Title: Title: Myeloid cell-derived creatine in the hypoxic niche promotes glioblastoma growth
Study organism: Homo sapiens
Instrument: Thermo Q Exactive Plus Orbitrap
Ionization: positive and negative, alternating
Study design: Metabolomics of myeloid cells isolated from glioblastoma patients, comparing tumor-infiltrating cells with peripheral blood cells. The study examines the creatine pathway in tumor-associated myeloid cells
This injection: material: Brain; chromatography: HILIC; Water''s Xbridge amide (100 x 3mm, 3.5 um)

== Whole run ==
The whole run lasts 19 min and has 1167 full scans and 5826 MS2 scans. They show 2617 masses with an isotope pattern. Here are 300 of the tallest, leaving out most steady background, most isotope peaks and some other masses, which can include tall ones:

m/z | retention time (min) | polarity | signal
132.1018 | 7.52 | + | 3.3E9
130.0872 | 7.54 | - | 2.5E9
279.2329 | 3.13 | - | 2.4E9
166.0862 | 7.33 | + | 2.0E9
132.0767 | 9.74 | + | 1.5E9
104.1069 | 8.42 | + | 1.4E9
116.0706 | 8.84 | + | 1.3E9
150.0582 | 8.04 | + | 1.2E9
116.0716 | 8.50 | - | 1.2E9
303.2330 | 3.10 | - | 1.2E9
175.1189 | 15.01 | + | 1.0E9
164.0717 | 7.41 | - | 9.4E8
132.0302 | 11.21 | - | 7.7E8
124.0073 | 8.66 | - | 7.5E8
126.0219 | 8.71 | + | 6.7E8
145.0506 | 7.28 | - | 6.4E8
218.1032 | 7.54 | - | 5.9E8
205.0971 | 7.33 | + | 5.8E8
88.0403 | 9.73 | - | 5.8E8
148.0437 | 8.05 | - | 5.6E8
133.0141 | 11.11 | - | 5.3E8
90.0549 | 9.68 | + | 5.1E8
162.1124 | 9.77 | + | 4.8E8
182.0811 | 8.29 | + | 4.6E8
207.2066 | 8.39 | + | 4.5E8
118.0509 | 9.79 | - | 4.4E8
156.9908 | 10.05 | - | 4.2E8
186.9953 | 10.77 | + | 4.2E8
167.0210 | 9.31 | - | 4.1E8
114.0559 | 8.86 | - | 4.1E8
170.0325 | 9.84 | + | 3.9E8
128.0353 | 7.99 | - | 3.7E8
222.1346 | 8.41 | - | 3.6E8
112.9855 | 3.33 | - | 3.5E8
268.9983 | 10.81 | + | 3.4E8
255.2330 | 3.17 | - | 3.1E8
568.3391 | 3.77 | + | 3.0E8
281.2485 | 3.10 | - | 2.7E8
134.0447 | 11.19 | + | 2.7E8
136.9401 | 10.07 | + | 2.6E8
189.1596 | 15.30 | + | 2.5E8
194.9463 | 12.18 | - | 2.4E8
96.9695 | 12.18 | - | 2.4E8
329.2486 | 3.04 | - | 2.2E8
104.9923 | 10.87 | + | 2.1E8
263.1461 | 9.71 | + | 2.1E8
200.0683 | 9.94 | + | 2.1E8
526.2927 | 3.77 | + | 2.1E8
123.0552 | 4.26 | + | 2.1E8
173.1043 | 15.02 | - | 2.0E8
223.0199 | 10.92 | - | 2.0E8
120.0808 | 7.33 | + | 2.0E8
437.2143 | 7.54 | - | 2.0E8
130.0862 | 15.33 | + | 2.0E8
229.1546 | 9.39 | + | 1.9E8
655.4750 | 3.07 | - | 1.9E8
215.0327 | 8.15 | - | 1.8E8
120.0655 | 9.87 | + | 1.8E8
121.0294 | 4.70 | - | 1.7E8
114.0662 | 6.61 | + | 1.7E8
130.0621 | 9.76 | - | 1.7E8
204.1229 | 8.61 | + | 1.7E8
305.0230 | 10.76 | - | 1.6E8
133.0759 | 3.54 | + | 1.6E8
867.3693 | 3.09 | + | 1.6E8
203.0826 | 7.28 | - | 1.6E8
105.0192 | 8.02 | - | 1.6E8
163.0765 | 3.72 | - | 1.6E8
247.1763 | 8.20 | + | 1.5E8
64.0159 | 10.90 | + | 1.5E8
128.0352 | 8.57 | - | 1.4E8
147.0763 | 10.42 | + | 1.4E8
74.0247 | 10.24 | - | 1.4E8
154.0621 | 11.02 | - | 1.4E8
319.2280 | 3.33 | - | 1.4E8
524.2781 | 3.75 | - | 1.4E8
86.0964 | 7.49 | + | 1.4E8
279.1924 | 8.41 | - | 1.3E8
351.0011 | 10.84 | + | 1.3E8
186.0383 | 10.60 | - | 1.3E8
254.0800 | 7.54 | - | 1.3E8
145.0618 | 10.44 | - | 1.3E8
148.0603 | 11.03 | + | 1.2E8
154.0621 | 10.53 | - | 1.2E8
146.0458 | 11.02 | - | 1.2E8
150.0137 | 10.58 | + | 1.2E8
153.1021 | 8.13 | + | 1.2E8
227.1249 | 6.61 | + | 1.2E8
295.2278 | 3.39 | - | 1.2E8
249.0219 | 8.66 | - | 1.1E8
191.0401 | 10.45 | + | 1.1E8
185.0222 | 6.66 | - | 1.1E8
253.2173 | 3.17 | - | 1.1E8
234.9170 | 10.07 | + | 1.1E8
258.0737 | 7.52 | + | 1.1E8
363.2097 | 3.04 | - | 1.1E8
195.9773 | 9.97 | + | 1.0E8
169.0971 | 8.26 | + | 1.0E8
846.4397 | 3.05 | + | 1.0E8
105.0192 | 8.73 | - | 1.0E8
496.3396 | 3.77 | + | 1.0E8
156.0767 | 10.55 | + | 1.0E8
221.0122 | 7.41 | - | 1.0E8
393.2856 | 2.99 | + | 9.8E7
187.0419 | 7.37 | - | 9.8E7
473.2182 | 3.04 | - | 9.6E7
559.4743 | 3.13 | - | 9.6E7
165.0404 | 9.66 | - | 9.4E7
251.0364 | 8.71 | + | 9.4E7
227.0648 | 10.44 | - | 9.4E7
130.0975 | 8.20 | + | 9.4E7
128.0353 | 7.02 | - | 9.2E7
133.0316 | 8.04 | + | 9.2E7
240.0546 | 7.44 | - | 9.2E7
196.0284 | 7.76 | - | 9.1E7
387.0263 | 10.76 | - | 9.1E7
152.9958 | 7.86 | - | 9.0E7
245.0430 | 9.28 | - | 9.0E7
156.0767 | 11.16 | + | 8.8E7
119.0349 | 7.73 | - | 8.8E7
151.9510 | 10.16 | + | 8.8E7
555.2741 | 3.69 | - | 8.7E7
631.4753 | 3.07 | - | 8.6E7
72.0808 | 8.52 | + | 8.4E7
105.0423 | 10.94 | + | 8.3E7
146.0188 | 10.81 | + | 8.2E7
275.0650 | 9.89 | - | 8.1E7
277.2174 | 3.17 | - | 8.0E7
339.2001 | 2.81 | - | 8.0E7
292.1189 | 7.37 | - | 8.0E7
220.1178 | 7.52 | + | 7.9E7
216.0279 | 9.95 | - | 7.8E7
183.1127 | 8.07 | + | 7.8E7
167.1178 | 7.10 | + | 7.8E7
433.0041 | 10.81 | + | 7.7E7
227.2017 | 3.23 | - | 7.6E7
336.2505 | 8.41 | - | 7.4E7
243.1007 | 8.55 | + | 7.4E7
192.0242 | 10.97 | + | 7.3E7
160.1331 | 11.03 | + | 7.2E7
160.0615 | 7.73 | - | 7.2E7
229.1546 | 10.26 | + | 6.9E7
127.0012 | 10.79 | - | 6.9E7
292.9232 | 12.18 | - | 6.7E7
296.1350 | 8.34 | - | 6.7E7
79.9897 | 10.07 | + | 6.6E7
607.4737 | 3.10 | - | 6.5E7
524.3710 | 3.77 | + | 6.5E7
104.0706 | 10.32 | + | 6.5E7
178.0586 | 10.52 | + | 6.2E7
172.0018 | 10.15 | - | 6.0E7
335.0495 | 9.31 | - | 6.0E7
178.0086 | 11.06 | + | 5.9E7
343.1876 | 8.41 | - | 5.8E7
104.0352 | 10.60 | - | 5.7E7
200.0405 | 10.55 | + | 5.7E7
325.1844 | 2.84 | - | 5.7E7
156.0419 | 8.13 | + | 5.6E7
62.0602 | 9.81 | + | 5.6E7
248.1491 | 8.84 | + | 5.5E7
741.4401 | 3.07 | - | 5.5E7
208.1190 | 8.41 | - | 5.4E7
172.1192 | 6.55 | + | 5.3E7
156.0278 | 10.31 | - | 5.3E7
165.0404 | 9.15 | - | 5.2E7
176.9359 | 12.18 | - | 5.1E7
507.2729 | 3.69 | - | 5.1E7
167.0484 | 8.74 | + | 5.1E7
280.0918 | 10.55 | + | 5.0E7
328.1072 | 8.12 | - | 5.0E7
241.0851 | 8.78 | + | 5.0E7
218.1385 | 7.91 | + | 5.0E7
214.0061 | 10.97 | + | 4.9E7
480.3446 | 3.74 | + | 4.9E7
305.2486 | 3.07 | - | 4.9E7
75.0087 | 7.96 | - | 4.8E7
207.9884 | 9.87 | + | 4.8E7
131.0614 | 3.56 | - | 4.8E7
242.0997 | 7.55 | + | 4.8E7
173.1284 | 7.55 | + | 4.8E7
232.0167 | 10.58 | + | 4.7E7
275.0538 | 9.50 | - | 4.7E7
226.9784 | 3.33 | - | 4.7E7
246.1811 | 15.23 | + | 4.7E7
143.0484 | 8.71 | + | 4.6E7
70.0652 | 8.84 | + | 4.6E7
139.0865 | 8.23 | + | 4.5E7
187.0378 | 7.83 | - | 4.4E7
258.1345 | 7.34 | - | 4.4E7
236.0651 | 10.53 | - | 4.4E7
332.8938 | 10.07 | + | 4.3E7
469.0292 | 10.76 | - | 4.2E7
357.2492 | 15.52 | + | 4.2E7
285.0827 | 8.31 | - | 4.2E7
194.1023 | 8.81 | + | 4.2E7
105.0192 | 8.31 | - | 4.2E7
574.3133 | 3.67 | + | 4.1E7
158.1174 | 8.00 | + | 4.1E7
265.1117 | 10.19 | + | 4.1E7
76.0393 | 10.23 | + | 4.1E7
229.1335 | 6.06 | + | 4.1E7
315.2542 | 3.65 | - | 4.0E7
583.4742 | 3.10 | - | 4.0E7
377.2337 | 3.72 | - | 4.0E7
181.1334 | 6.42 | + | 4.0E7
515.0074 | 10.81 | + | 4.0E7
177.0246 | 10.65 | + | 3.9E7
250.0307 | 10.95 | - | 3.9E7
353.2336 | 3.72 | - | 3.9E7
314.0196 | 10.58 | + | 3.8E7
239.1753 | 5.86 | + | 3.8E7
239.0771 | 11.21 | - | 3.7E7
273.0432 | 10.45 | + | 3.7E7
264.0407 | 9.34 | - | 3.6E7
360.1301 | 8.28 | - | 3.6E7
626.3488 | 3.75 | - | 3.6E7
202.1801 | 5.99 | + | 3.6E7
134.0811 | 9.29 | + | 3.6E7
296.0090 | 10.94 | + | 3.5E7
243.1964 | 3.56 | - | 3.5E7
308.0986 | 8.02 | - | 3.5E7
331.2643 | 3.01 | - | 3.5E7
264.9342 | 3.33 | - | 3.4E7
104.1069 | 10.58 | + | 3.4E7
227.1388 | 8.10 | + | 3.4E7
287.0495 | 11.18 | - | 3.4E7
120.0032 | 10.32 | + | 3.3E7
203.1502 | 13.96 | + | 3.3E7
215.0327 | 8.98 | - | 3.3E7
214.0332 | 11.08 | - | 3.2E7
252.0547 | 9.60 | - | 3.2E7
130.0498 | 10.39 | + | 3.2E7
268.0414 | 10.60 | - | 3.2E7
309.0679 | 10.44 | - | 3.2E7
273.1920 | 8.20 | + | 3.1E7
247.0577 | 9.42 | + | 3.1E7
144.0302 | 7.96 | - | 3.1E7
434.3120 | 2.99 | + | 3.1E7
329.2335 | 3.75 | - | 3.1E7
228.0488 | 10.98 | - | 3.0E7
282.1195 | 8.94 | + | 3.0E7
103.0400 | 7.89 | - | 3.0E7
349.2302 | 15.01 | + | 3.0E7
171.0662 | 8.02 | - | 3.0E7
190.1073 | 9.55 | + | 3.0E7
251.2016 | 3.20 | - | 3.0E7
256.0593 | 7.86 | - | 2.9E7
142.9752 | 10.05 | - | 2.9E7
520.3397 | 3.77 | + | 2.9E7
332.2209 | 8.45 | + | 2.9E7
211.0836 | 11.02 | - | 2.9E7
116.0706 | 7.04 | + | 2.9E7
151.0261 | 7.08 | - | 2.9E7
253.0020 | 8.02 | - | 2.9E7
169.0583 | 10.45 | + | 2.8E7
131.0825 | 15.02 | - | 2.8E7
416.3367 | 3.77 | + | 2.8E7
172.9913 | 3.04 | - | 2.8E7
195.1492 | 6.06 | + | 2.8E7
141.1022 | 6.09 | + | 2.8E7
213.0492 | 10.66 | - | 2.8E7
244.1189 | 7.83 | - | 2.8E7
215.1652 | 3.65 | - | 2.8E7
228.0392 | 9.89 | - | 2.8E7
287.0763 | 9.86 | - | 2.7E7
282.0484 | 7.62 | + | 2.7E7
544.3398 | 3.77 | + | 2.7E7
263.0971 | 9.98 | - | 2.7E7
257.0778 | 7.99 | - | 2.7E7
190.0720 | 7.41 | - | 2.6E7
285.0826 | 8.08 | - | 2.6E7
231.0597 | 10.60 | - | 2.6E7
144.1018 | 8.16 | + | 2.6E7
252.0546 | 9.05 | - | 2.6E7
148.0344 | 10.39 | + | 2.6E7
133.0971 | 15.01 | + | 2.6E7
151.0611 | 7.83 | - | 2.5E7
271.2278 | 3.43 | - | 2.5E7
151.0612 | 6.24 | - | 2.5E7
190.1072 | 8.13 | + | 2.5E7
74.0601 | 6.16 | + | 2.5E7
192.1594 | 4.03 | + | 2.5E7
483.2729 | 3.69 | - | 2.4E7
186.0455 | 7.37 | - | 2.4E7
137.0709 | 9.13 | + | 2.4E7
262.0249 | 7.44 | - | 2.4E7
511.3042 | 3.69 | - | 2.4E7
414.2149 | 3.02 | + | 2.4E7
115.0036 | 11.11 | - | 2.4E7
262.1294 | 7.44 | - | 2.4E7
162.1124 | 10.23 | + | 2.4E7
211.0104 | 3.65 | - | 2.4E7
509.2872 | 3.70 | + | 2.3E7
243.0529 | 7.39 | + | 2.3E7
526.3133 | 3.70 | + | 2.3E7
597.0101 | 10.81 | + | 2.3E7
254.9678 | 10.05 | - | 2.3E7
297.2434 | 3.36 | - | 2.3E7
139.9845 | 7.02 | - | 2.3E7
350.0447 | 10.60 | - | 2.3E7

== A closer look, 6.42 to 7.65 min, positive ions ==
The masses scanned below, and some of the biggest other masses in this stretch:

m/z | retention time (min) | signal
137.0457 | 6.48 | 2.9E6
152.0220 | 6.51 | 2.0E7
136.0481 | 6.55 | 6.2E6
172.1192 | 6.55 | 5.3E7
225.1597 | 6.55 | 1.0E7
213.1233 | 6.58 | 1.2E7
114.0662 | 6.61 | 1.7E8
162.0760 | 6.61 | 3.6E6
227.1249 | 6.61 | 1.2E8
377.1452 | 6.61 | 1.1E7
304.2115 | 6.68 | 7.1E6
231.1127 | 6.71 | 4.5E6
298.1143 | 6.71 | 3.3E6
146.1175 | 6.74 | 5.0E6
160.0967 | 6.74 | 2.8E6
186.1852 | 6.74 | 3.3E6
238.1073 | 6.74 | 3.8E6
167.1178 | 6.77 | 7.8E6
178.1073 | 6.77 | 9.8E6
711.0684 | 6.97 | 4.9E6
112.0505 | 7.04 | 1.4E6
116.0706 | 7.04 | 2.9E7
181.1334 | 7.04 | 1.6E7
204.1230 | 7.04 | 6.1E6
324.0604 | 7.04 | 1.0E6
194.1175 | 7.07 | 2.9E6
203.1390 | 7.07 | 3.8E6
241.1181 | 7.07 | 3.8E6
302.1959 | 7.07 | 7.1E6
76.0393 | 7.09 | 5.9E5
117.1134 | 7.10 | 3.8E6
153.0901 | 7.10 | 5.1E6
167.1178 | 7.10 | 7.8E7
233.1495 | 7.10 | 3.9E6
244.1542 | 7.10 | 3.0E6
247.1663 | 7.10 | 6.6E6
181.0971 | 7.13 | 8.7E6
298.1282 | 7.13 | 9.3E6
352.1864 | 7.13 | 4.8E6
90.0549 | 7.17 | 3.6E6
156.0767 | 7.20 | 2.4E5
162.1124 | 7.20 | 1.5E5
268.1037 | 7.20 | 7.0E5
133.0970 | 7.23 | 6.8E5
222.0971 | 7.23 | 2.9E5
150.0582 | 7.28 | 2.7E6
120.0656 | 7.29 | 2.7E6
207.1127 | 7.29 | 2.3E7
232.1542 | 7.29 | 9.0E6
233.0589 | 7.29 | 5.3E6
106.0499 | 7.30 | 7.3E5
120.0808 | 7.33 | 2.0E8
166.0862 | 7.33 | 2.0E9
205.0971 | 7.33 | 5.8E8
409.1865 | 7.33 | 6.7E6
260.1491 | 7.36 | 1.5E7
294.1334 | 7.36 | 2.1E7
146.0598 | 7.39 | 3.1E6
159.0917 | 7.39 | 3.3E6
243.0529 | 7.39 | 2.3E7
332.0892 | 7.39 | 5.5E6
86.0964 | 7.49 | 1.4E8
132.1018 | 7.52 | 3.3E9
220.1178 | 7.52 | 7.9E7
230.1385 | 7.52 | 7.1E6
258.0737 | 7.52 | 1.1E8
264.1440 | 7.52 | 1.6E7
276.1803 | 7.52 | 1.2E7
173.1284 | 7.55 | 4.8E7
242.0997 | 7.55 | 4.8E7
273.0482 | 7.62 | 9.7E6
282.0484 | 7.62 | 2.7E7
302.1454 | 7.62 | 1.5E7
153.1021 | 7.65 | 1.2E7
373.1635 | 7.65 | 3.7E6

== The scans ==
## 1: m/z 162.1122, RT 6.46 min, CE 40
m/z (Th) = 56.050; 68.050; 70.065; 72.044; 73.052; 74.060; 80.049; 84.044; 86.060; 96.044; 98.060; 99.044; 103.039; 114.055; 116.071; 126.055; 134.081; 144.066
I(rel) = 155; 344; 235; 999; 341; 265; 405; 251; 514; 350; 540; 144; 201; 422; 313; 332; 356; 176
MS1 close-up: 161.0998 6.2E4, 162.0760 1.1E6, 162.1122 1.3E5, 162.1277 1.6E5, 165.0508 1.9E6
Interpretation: The ion is C7H16NO3+. (p = 0.97).
Peak formulas, by exact mass: 56.050 C3H6N+; 68.050 C4H6N+; 70.065 C4H8N+ (loss of C3H8O3); 72.044 C3H6NO+ (loss of C4H10O2); 74.060 C3H8NO+ (loss of C4H8O2); 80.049 C5H6N+; 84.044 C4H6NO+; 86.060 C4H8NO+ (loss of C3H8O2); 96.044 C5H6NO+; 98.060 C5H8NO+; 99.044 C5H7O2+; 103.039 C4H7O3+ (loss of C3H9N); 114.055 C5H8NO2+; 116.071 C5H10NO2+ (loss of C2H6O); 134.081 C5H12NO3+ (loss of C2H4)

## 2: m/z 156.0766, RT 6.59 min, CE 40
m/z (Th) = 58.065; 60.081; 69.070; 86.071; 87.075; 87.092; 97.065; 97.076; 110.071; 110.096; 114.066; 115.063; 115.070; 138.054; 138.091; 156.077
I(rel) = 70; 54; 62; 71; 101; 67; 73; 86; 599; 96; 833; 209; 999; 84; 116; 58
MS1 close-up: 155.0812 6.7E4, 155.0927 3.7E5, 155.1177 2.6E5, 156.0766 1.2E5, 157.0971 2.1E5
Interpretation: C6H10N3O2+; most likely C6H9N3O2 as [M+H]+. No structure assigned. (p = 0.88).
Peak formulas, by exact mass: 58.065 C3H8N+ (loss of C3H2N2O2); 60.081 C3H10N+ (loss of C3N2O2); 69.070 C5H9+ (loss of CHN3O2); 86.071 C3H8N3+ (loss of C3H2O2); 97.076 C5H9N2+ (loss of CHNO2); 110.071 C5H8N3+ (loss of CH2O2); 114.066 C4H8N3O+ (loss of C2H2O); 156.077 precursor

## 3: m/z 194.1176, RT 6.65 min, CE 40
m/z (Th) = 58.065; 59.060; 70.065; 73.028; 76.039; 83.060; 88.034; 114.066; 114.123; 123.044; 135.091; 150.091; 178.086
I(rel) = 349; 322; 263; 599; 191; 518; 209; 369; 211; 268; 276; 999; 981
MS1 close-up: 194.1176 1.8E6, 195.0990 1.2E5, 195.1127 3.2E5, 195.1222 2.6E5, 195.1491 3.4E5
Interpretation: The ion is C11H16NO2+. (p = 0.93).
Peak formulas, by exact mass: 58.065 C3H8N+; 70.065 C4H8N+; 73.028 C3H5O2+; 76.039 C2H6NO2+; 123.044 C7H7O2+ (loss of C4H9N); 150.091 C9H12NO+ (loss of C2H4O); 178.086 C10H12NO2+ (loss of CH4)

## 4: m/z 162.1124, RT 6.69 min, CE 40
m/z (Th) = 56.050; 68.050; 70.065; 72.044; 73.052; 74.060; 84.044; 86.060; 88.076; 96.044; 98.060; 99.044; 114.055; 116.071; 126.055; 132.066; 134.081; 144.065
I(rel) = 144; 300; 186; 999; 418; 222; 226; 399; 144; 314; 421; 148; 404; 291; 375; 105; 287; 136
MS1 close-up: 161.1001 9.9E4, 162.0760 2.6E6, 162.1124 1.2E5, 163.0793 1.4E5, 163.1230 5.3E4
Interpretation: The ion is C7H16NO3+. (p = 0.98).
Peak formulas, by exact mass: 56.050 C3H6N+; 68.050 C4H6N+; 70.065 C4H8N+ (loss of C3H8O3); 72.044 C3H6NO+ (loss of C4H10O2); 74.060 C3H8NO+ (loss of C4H8O2); 84.044 C4H6NO+; 86.060 C4H8NO+ (loss of C3H8O2); 88.076 C4H10NO+ (loss of C3H6O2); 96.044 C5H6NO+; 98.060 C5H8NO+; 99.044 C5H7O2+; 114.055 C5H8NO2+; 116.071 C5H10NO2+ (loss of C2H6O); 132.066 C5H10NO3+ (loss of C2H6); 134.081 C5H12NO3+ (loss of C2H4)

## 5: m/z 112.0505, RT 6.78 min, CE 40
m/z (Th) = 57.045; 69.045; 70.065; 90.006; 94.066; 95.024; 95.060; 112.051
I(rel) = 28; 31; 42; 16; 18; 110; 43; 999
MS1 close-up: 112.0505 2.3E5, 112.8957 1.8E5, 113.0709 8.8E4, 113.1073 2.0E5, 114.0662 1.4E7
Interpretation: C4H6N3O+; most likely C4H5N3O as [M+H]+. No structure assigned. (p = 0.94). Class: Diazines.
Candidates for C4H5N3O [M+H]+, with the chance of each: Cytosine, N=c1ccnc(O)[nH]1, p=0.36; Isocytosine, Nc1nc(=O)cc[nH]1, p=0.05; 4-methanimidoyl-1,3-dihydroimidazol-2-one, N=Cc1c[nH]c(=O)[nH]1, p=0.03; other, p=0.56
Peak formulas, by exact mass: 57.045 C2H5N2+ (loss of C2HNO); 69.045 C3H5N2+ (loss of HNCO); 95.024 C4H3N2O+ (loss of NH3); 112.051 precursor

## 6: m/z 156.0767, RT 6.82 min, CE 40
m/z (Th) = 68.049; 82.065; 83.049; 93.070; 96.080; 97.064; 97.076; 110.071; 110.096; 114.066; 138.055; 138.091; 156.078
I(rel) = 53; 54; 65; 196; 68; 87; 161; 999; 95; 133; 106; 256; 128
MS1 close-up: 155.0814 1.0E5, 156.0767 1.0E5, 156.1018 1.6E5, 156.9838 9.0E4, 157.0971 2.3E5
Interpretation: C6H10N3O2+; most likely C6H9N3O2 as [M+H]+. No structure assigned. (p = 0.94).
Peak formulas, by exact mass: 68.049 C4H6N+ (loss of C2H4N2O2); 82.065 C5H8N+ (loss of CH2N2O2); 83.049 C5H7O+ (loss of CH3N3O); 97.076 C5H9N2+ (loss of CHNO2); 110.071 C5H8N3+ (loss of CH2O2); 114.066 C4H8N3O+ (loss of C2H2O); 156.078 precursor

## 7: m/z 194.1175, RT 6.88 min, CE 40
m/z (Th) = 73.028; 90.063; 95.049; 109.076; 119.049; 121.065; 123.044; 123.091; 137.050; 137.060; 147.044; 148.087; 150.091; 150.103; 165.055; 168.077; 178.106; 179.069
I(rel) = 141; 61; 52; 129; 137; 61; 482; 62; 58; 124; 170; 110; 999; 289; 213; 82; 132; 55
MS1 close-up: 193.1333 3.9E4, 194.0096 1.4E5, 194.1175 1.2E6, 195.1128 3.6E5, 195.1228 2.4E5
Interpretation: The ion is C11H16NO2+. (p = 0.99).
Peak formulas, by exact mass: 73.028 C3H5O2+; 95.049 C6H7O+ (loss of C5H9NO); 119.049 C8H7O+ (loss of C3H9NO); 121.065 C8H9O+ (loss of C3H7NO); 123.044 C7H7O2+ (loss of C4H9N); 137.060 C8H9O2+ (loss of C3H7N); 148.087 C10H12O+•; 150.091 C9H12NO+ (loss of C2H4O)

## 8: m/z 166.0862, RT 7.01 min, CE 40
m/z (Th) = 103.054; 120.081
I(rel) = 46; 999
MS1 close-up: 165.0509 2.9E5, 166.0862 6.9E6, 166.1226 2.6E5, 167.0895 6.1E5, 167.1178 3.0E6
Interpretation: Phenylalanine, NC(Cc1ccccc1)C(=O)O; C9H11NO2, [M+H]+. No standard was run. (p = 0.94). Class: Carboxylic acids and derivatives.
Candidates for C9H11NO2 [M+H]+, with the chance of each: Phenylalanine, NC(Cc1ccccc1)C(=O)O, p=0.94; other, p=0.06
Peak formulas, by exact mass: 103.054 C8H7+ (loss of CH5NO2); 120.081 C8H10N+ phenylalanine immonium

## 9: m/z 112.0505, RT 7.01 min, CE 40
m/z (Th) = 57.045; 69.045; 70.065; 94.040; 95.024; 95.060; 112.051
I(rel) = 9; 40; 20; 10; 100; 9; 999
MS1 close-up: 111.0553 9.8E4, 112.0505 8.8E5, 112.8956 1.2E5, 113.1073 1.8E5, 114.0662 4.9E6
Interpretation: Tentatively Cytosine, N=c1ccnc(O)[nH]1 or a related isomer (C4H5N3O, [M+H]+). (p = 0.64).
Candidates for C4H5N3O [M+H]+, with the chance of each: Cytosine, N=c1ccnc(O)[nH]1, p=0.41; other, p=0.59
Peak formulas, by exact mass: 57.045 C2H5N2+ (loss of C2HNO); 69.045 C3H5N2+ (loss of HNCO); 94.040 C4H4N3+ (loss of H2O); 95.024 C4H3N2O+ (loss of NH3); 112.051 precursor

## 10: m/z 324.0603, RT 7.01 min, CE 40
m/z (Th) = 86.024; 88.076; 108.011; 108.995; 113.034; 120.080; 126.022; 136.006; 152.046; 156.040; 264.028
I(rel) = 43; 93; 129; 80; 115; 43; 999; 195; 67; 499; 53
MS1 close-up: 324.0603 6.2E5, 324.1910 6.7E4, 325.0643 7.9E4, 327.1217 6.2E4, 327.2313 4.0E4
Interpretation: By mass alone: 152.046 C6H6N3O2+, 113.034 C4H5N2O2+, 88.076 C4H10NO+. No formula scored well. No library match.

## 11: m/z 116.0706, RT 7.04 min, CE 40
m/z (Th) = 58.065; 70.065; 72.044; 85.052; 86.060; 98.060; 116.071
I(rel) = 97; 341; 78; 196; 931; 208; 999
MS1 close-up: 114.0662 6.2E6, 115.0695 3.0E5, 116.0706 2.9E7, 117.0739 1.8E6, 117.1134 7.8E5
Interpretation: The ion is C5H10NO2+. (p = 1.00).
Peak formulas, by exact mass: 58.065 C3H8N+ (loss of C2H2O2); 70.065 C4H8N+ (loss of CH2O2); 72.044 C3H6NO+ (loss of C2H4O); 86.060 C4H8NO+ (loss of CH2O); 98.060 C5H8NO+ (loss of H2O); 116.071 precursor

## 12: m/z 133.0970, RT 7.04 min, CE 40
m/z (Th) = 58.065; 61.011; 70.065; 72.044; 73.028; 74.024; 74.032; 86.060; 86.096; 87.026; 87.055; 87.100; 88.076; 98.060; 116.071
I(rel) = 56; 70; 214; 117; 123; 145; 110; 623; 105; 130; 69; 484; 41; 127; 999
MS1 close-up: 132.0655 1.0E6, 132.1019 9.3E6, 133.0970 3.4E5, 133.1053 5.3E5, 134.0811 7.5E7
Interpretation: The ion is C5H13N2O2+. Another ion of the same compound would help confirm this. (p = 0.98).
Peak formulas, by exact mass: 58.065 C3H8N+ (loss of C2H5NO2); 70.065 C4H8N+ (loss of CH5NO2); 72.044 C3H6NO+ (loss of C2H7NO); 73.028 C3H5O2+ (loss of C2H8N2); 74.024 C2H4NO2+ (loss of C3H9N); 86.060 C4H8NO+ (loss of CH5NO); 87.055 C3H7N2O+ (loss of C2H6O); 88.076 C4H10NO+ (loss of CH3NO); 98.060 C5H8NO+ (loss of H2O + NH3); 116.071 C5H10NO2+ (loss of NH3)

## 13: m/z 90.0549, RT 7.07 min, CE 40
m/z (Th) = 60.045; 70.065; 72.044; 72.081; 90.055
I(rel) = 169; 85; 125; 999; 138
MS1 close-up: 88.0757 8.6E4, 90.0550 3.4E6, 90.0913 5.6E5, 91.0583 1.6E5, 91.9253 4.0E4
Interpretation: The ion is C3H8NO2+.

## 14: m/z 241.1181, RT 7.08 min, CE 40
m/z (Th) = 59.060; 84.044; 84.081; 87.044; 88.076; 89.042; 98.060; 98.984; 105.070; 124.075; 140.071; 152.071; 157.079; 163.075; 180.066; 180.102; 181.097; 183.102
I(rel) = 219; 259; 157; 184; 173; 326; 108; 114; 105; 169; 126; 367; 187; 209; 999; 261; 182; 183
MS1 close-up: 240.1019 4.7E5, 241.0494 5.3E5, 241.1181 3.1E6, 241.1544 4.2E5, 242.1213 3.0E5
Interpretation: Best ion formula, uncertain: C11H17N2O4+. (p = 0.57).
Peak formulas, by exact mass: 59.060 C2H7N2+; 84.044 C4H6NO+; 84.081 C5H10N+; 87.044 C4H7O2+; 88.076 C4H10NO+; 98.060 C5H8NO+; 105.070 C8H9+; 124.075 C7H10NO+; 140.071 C7H10NO2+; 152.071 C8H10NO2+ (loss of C3H7NO2); 163.075 C10H11O2+ (loss of CH6N2O2); 180.066 C9H10NO3+ (loss of C2H7NO); 180.102 C10H14NO2+ (loss of CH3NO2); 181.097 C9H13N2O2+ (loss of C2H4O2); 183.102 C10H15O3+ (loss of CH2N2O)

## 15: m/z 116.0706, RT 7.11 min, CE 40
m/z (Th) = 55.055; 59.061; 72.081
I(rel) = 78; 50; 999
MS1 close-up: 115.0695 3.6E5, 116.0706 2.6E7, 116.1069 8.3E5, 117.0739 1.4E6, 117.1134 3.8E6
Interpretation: The ion is C5H10NO2+. (p = 1.00).
Peak formulas, by exact mass: 55.055 C4H7+ (loss of CH3NO2); 72.081 C4H10N+ (loss of CO2)

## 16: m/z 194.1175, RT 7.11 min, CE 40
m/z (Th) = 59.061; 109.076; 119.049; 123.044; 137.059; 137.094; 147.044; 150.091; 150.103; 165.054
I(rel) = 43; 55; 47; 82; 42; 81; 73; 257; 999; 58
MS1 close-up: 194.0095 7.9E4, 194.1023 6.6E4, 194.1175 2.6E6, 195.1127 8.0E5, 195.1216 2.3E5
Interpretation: The ion is C11H16NO2+.

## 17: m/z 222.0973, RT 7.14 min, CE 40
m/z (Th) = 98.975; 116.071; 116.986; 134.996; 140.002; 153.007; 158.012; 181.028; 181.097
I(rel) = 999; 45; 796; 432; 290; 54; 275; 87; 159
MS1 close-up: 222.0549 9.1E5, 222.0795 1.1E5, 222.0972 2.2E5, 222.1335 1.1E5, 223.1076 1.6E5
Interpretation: Best ion formula, uncertain: C8H16NO6+. The call may need more than this one scan. Some main peaks are unassigned, so the spectrum may be mixed. The spectrum may be mixed.

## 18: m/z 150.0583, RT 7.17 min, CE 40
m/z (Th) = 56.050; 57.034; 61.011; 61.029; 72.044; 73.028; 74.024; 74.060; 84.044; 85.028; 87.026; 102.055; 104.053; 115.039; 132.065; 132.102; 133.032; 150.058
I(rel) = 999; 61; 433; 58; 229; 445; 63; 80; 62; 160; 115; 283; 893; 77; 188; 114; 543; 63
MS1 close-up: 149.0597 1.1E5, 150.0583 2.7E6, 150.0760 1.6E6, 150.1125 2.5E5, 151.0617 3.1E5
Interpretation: [M+H]+ of C5H11NO2S. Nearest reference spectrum Methionine, CSCCC(N)C(=O)O; the fit is partial, so an isomer is as likely.
Peak formulas, by exact mass: 56.050 C3H6N+ (loss of C2H6O2S); 61.011 C2H5S+ (loss of C3H7NO2); 74.024 C2H4NO2+ (loss of C3H8S); 74.060 C3H8NO+ (loss of C2H4OS); 84.044 C4H6NO+; 85.028 C4H5O2+; 87.026 C4H7S+ (loss of CH5NO2); 102.055 C4H8NO2+ (loss of CH4S); 104.053 C4H10NS+ (loss of CH2O2); 133.032 C5H9O2S+ (loss of NH3); 150.058 precursor

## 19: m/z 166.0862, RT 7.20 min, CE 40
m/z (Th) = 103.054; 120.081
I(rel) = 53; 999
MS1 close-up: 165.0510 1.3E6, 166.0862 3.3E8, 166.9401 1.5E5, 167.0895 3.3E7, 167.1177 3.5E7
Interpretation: Phenylalanine, NC(Cc1ccccc1)C(=O)O; C9H11NO2, [M+H]+. No standard was run. (p = 0.94). Class: Carboxylic acids and derivatives.
Candidates for C9H11NO2 [M+H]+, with the chance of each: Phenylalanine, NC(Cc1ccccc1)C(=O)O, p=0.94; other, p=0.06
Peak formulas, by exact mass: 103.054 C8H7+ (loss of CH5NO2); 120.081 C8H10N+ phenylalanine immonium

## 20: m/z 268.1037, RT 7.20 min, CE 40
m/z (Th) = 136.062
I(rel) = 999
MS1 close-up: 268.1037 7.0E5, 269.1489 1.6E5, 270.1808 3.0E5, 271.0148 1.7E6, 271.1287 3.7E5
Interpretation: The ion is C10H14N5O4+. (p = 0.92).
Candidates for C10H13N5O4 [M+H]+, with the chance of each: 2-(hydroxymethyl)-5-(2-imino-1H-purin-9-yl)oxolane-3,4-diol, N=c1nc2c(c[nH]1)ncn2C1OC(CO)C(O)C1O, p=0.14; Adenosine, Nc1ncnc2c1ncn2C1OC(CO)C(O)C1O, p=0.08; Nc1nncc2c1ncn2C1OC(CO)C(O)C1O, p=0.04; other, p=0.74
Peak formulas, by exact mass: 136.062 C5H6N5+

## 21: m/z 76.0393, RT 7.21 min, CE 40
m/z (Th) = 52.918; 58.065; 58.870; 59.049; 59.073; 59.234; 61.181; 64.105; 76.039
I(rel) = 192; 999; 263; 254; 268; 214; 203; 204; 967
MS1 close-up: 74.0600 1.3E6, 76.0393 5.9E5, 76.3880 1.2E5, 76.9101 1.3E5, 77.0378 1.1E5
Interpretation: Best ion formula, uncertain: C2H6NO2+. Some main peaks are unassigned, so the spectrum may be mixed.

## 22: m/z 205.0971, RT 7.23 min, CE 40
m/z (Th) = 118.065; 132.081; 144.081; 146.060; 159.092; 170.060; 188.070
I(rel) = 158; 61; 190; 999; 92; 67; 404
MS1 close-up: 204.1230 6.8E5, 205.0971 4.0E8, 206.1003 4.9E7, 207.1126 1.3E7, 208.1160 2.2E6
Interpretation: Neutral formula C11H12N2O2 ([M+H]+); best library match Tryptophan, SMILES NC(Cc1c[nH]c2ccccc12)C(=O)O.
Peak formulas, by exact mass: 118.065 C8H8N+ from *c1c[nH]c2ccccc12; 132.081 C9H10N+ from *Cc1c[nH]c2ccccc12; 144.081 C10H10N+ (loss of CH3NO2); 146.060 C9H8NO+ (loss of C2H5NO); 159.092 C10H11N2+ tryptophan immonium; 170.060 C11H8NO+ (loss of H2O + NH3); 188.070 C11H10NO2+ (loss of NH3)

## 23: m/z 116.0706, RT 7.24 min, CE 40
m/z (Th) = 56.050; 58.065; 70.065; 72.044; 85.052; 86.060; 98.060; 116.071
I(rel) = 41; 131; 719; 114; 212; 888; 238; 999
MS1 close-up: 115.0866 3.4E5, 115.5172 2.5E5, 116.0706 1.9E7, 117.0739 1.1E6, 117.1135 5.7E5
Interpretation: The ion is C5H10NO2+. May be an in-source fragment. (p = 1.00).
Peak formulas, by exact mass: 56.050 C3H6N+ (loss of C2H4O2); 58.065 C3H8N+ (loss of C2H2O2); 70.065 C4H8N+ (loss of CH2O2); 72.044 C3H6NO+ (loss of C2H4O); 86.060 C4H8NO+ (loss of CH2O); 98.060 C5H8NO+ (loss of H2O); 116.071 precursor

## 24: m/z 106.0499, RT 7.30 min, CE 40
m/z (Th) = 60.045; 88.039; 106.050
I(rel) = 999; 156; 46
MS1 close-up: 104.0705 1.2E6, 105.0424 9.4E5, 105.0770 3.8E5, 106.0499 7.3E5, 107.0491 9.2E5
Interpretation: C3H8NO3+; most likely C3H7NO3 as [M+H]+. No structure assigned. (p = 1.00). Class: Carboxylic acids and derivatives.
Candidates for C3H7NO3 [M+H]+, with the chance of each: SERINE, NC(CO)C(=O)O, p=0.46; other, p=0.54
Peak formulas, by exact mass: 60.045 C2H6NO+ (loss of CH2O2); 88.039 C3H6NO2+ (loss of H2O); 106.050 precursor

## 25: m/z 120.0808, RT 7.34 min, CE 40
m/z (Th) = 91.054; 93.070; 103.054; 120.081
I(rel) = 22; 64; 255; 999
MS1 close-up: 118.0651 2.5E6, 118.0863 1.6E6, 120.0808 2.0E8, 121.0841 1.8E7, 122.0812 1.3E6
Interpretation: This mass peaks at the same time as that of scan 8, which has this ion among its fragments, so it may be a piece broken off in the ion source. Without that clue: The ion is C8H10N+. May be an in-source fragment. (p = 1.00).
Peak formulas, by exact mass: 91.054 C7H7+ (loss of CH3N); 93.070 C7H9+ (loss of HCN); 103.054 C8H7+ (loss of NH3); 120.081 precursor

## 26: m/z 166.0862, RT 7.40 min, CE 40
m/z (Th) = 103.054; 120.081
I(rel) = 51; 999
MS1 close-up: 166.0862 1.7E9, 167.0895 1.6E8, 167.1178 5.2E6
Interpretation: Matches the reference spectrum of Phenylalanine. Formula C9H11NO2, ion [M+H]+, structure NC(Cc1ccccc1)C(=O)O. Class: Organic acids and derivatives > Carboxylic acids and derivatives.
Peak formulas, by exact mass: 103.054 C8H7+ (loss of CH5NO2); 120.081 C8H10N+ (loss of CH2O2)

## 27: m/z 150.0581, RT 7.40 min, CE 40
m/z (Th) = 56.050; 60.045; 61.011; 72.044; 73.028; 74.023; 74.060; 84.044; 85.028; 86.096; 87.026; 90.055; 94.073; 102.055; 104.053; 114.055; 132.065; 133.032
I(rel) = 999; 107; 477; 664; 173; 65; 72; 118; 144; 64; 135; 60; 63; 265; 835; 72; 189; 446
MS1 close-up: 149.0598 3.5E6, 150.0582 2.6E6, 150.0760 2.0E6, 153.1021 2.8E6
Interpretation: Tentative: Methionine (C5H11NO2S, [M+H]+), CSCCC(N)C(=O)O, or a close isomer.
Peak formulas, by exact mass: 56.050 C3H6N+ (loss of C2H6O2S); 61.011 C2H5S+ (loss of C3H7NO2); 74.023 C2H4NO2+ (loss of C3H8S); 74.060 C3H8NO+ (loss of C2H4OS); 84.044 C4H6NO+; 85.028 C4H5O2+; 87.026 C4H7S+ (loss of CH5NO2); 102.055 C4H8NO2+ (loss of CH4S); 104.053 C4H10NS+ (loss of CH2O2); 133.032 C5H9O2S+ (loss of NH3)

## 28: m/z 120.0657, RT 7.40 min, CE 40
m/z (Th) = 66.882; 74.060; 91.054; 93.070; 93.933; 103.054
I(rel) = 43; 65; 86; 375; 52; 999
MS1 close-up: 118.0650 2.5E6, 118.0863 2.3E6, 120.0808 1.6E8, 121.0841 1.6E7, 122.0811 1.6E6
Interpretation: The ion is C4H10NO3+. The spectrum may be mixed.

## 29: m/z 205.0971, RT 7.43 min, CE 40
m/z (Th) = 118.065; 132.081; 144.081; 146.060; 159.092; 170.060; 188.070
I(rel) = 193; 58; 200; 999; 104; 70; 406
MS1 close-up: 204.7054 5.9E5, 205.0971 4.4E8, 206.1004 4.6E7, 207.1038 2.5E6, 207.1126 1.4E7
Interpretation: [M+H]+ of Tryptophan (C11H12N2O2); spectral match. NC(Cc1c[nH]c2ccccc12)C(=O)O.
Peak formulas, by exact mass: 118.065 C8H8N+ from *c1c[nH]c2ccccc12; 132.081 C9H10N+ from *Cc1c[nH]c2ccccc12; 144.081 C10H10N+ (loss of CH3NO2); 146.060 C9H8NO+ (loss of C2H5NO); 159.092 C10H11N2+ tryptophan immonium; 170.060 C11H8NO+ (loss of H2O + NH3); 188.070 C11H10NO2+ (loss of NH3)

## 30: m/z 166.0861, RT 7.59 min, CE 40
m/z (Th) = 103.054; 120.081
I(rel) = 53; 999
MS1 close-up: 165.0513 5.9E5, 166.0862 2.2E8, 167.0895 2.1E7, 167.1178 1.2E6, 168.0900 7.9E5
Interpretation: Phenylalanine, NC(Cc1ccccc1)C(=O)O; C9H11NO2, [M+H]+. No standard was run. (p = 0.94). Class: Carboxylic acids and derivatives.
Candidates for C9H11NO2 [M+H]+, with the chance of each: Phenylalanine, NC(Cc1ccccc1)C(=O)O, p=0.94; other, p=0.06
Peak formulas, by exact mass: 103.054 C8H7+ (loss of CH5NO2); 120.081 C8H10N+ phenylalanine immonium

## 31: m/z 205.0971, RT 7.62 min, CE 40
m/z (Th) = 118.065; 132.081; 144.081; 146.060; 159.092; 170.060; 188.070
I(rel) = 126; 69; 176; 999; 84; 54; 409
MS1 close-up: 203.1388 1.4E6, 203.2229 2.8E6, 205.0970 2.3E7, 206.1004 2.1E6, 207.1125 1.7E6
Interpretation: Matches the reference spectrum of Tryptophan. Formula C11H12N2O2, ion [M+H]+, structure c1[nH]c2ccccc2c1CC(N)C(=O)O.
Peak formulas, by exact mass: 118.065 C8H8N+ from *c1c[nH]c2ccccc12; 132.081 C9H10N+ from *Cc1c[nH]c2ccccc12; 144.081 C10H10N+ (loss of CH3NO2); 146.060 C9H8NO+ (loss of C2H5NO); 159.092 C10H11N2+ tryptophan immonium; 170.060 C11H8NO+ (loss of H2O + NH3); 188.070 C11H10NO2+ (loss of NH3)

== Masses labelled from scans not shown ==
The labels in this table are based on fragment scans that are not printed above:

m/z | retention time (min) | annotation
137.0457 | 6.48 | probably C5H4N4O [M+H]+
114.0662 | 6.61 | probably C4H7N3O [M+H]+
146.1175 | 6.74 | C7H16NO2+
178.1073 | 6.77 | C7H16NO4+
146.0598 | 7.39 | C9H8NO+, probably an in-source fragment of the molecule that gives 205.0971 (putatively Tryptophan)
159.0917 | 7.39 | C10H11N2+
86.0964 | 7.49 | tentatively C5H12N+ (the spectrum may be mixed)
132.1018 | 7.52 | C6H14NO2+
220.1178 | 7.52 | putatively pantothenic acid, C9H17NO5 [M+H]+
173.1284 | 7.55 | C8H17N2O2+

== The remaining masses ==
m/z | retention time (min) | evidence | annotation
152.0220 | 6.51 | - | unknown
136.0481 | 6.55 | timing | probably [M+Na]+ of the molecule that gives 114.0662 (C4H7N3O)
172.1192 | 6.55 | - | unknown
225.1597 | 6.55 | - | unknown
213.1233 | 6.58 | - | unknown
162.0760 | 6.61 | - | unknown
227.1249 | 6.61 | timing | probably [2M+H]+ of the molecule that gives 114.0662 (C4H7N3O)
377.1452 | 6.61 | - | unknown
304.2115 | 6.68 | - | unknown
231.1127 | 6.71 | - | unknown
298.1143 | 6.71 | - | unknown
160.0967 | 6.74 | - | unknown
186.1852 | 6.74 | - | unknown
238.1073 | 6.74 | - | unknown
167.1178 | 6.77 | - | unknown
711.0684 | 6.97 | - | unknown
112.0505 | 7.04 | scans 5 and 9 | tentatively Cytosine or an isomer, C4H5N3O [M+H]+
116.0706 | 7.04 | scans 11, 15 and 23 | C5H10NO2+
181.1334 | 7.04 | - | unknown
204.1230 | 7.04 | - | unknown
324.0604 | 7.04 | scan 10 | unknown
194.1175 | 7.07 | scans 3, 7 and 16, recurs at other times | C11H16NO2+ (perhaps background, or a peak's tail)
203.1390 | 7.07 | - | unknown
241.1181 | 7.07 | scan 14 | tentatively C11H17N2O4+
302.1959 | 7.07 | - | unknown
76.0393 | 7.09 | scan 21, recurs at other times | tentatively C2H6NO2+ (the spectrum may be mixed) (perhaps background, or a peak's tail)
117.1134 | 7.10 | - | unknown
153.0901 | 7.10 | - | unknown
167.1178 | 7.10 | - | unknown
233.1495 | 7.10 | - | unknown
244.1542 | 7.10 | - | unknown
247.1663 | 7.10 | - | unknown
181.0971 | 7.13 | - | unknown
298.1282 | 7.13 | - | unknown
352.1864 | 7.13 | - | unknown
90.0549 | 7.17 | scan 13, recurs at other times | probably C3H8NO2+ (perhaps background, or a peak's tail)
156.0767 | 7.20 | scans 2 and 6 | probably C6H9N3O2 [M+H]+
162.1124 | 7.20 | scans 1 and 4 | C7H16NO3+
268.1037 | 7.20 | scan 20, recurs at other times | C10H14N5O4+ (perhaps background, or a peak's tail)
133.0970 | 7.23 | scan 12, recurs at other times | probably C5H13N2O2+ (perhaps background, or a peak's tail)
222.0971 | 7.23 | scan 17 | tentatively C8H16NO6+ (the spectrum may be mixed)
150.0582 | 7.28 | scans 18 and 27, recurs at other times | tentatively Methionine or an isomer, C5H11NO2S [M+H]+ (perhaps background, or a peak's tail)
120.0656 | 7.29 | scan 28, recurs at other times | probably C4H10NO3+ (the spectrum may be mixed) (perhaps background, or a peak's tail)
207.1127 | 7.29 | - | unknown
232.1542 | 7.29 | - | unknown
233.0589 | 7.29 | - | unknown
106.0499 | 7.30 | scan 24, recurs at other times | probably C3H7NO3 [M+H]+ (perhaps background, or a peak's tail)
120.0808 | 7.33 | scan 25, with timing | C8H10N+, probably an in-source fragment of the molecule that gives 166.0862 (Phenylalanine)
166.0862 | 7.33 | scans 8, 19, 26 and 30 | Phenylalanine, C9H11NO2 [M+H]+
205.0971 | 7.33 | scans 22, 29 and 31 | putatively Tryptophan, C11H12N2O2 [M+H]+
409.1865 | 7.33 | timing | probably [2M+H]+ of the molecule that gives 205.0971 (putatively Tryptophan)
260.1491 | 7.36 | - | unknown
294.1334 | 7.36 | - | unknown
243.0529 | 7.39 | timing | probably [M+K]+ of the molecule that gives 205.0971 (putatively Tryptophan)
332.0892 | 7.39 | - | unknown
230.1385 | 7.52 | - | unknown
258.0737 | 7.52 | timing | probably [M+K]+ of the molecule that gives 220.1178 (putatively pantothenic acid)
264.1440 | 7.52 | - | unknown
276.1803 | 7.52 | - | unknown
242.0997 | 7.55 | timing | probably [M+Na]+ of the molecule that gives 220.1178 (putatively pantothenic acid)
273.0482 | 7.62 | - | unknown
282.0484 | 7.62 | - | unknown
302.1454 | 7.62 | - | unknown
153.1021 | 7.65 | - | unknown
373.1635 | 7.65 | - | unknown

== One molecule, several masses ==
- At 6.61 min, 3 masses probably come from one molecule, C4H7N3O: 114.0662 [M+H]+, 136.0481 [M+Na]+ and 227.1249 [2M+H]+.
- At 7.33 min, 2 masses probably come from one molecule, Phenylalanine (C9H11NO2): 166.0862 [M+H]+ and 120.0808 fragment.
- At 7.33 min, 4 masses probably come from one molecule, putatively Tryptophan (C11H12N2O2): 205.0971 [M+H]+, 243.0529 [M+K]+, 409.1865 [2M+H]+ and 146.0598 fragment.
- At 7.52 min, 3 masses probably come from one molecule, putatively pantothenic acid (C9H17NO5): 220.1178 [M+H]+, 242.0997 [M+Na]+ and 258.0737 [M+K]+.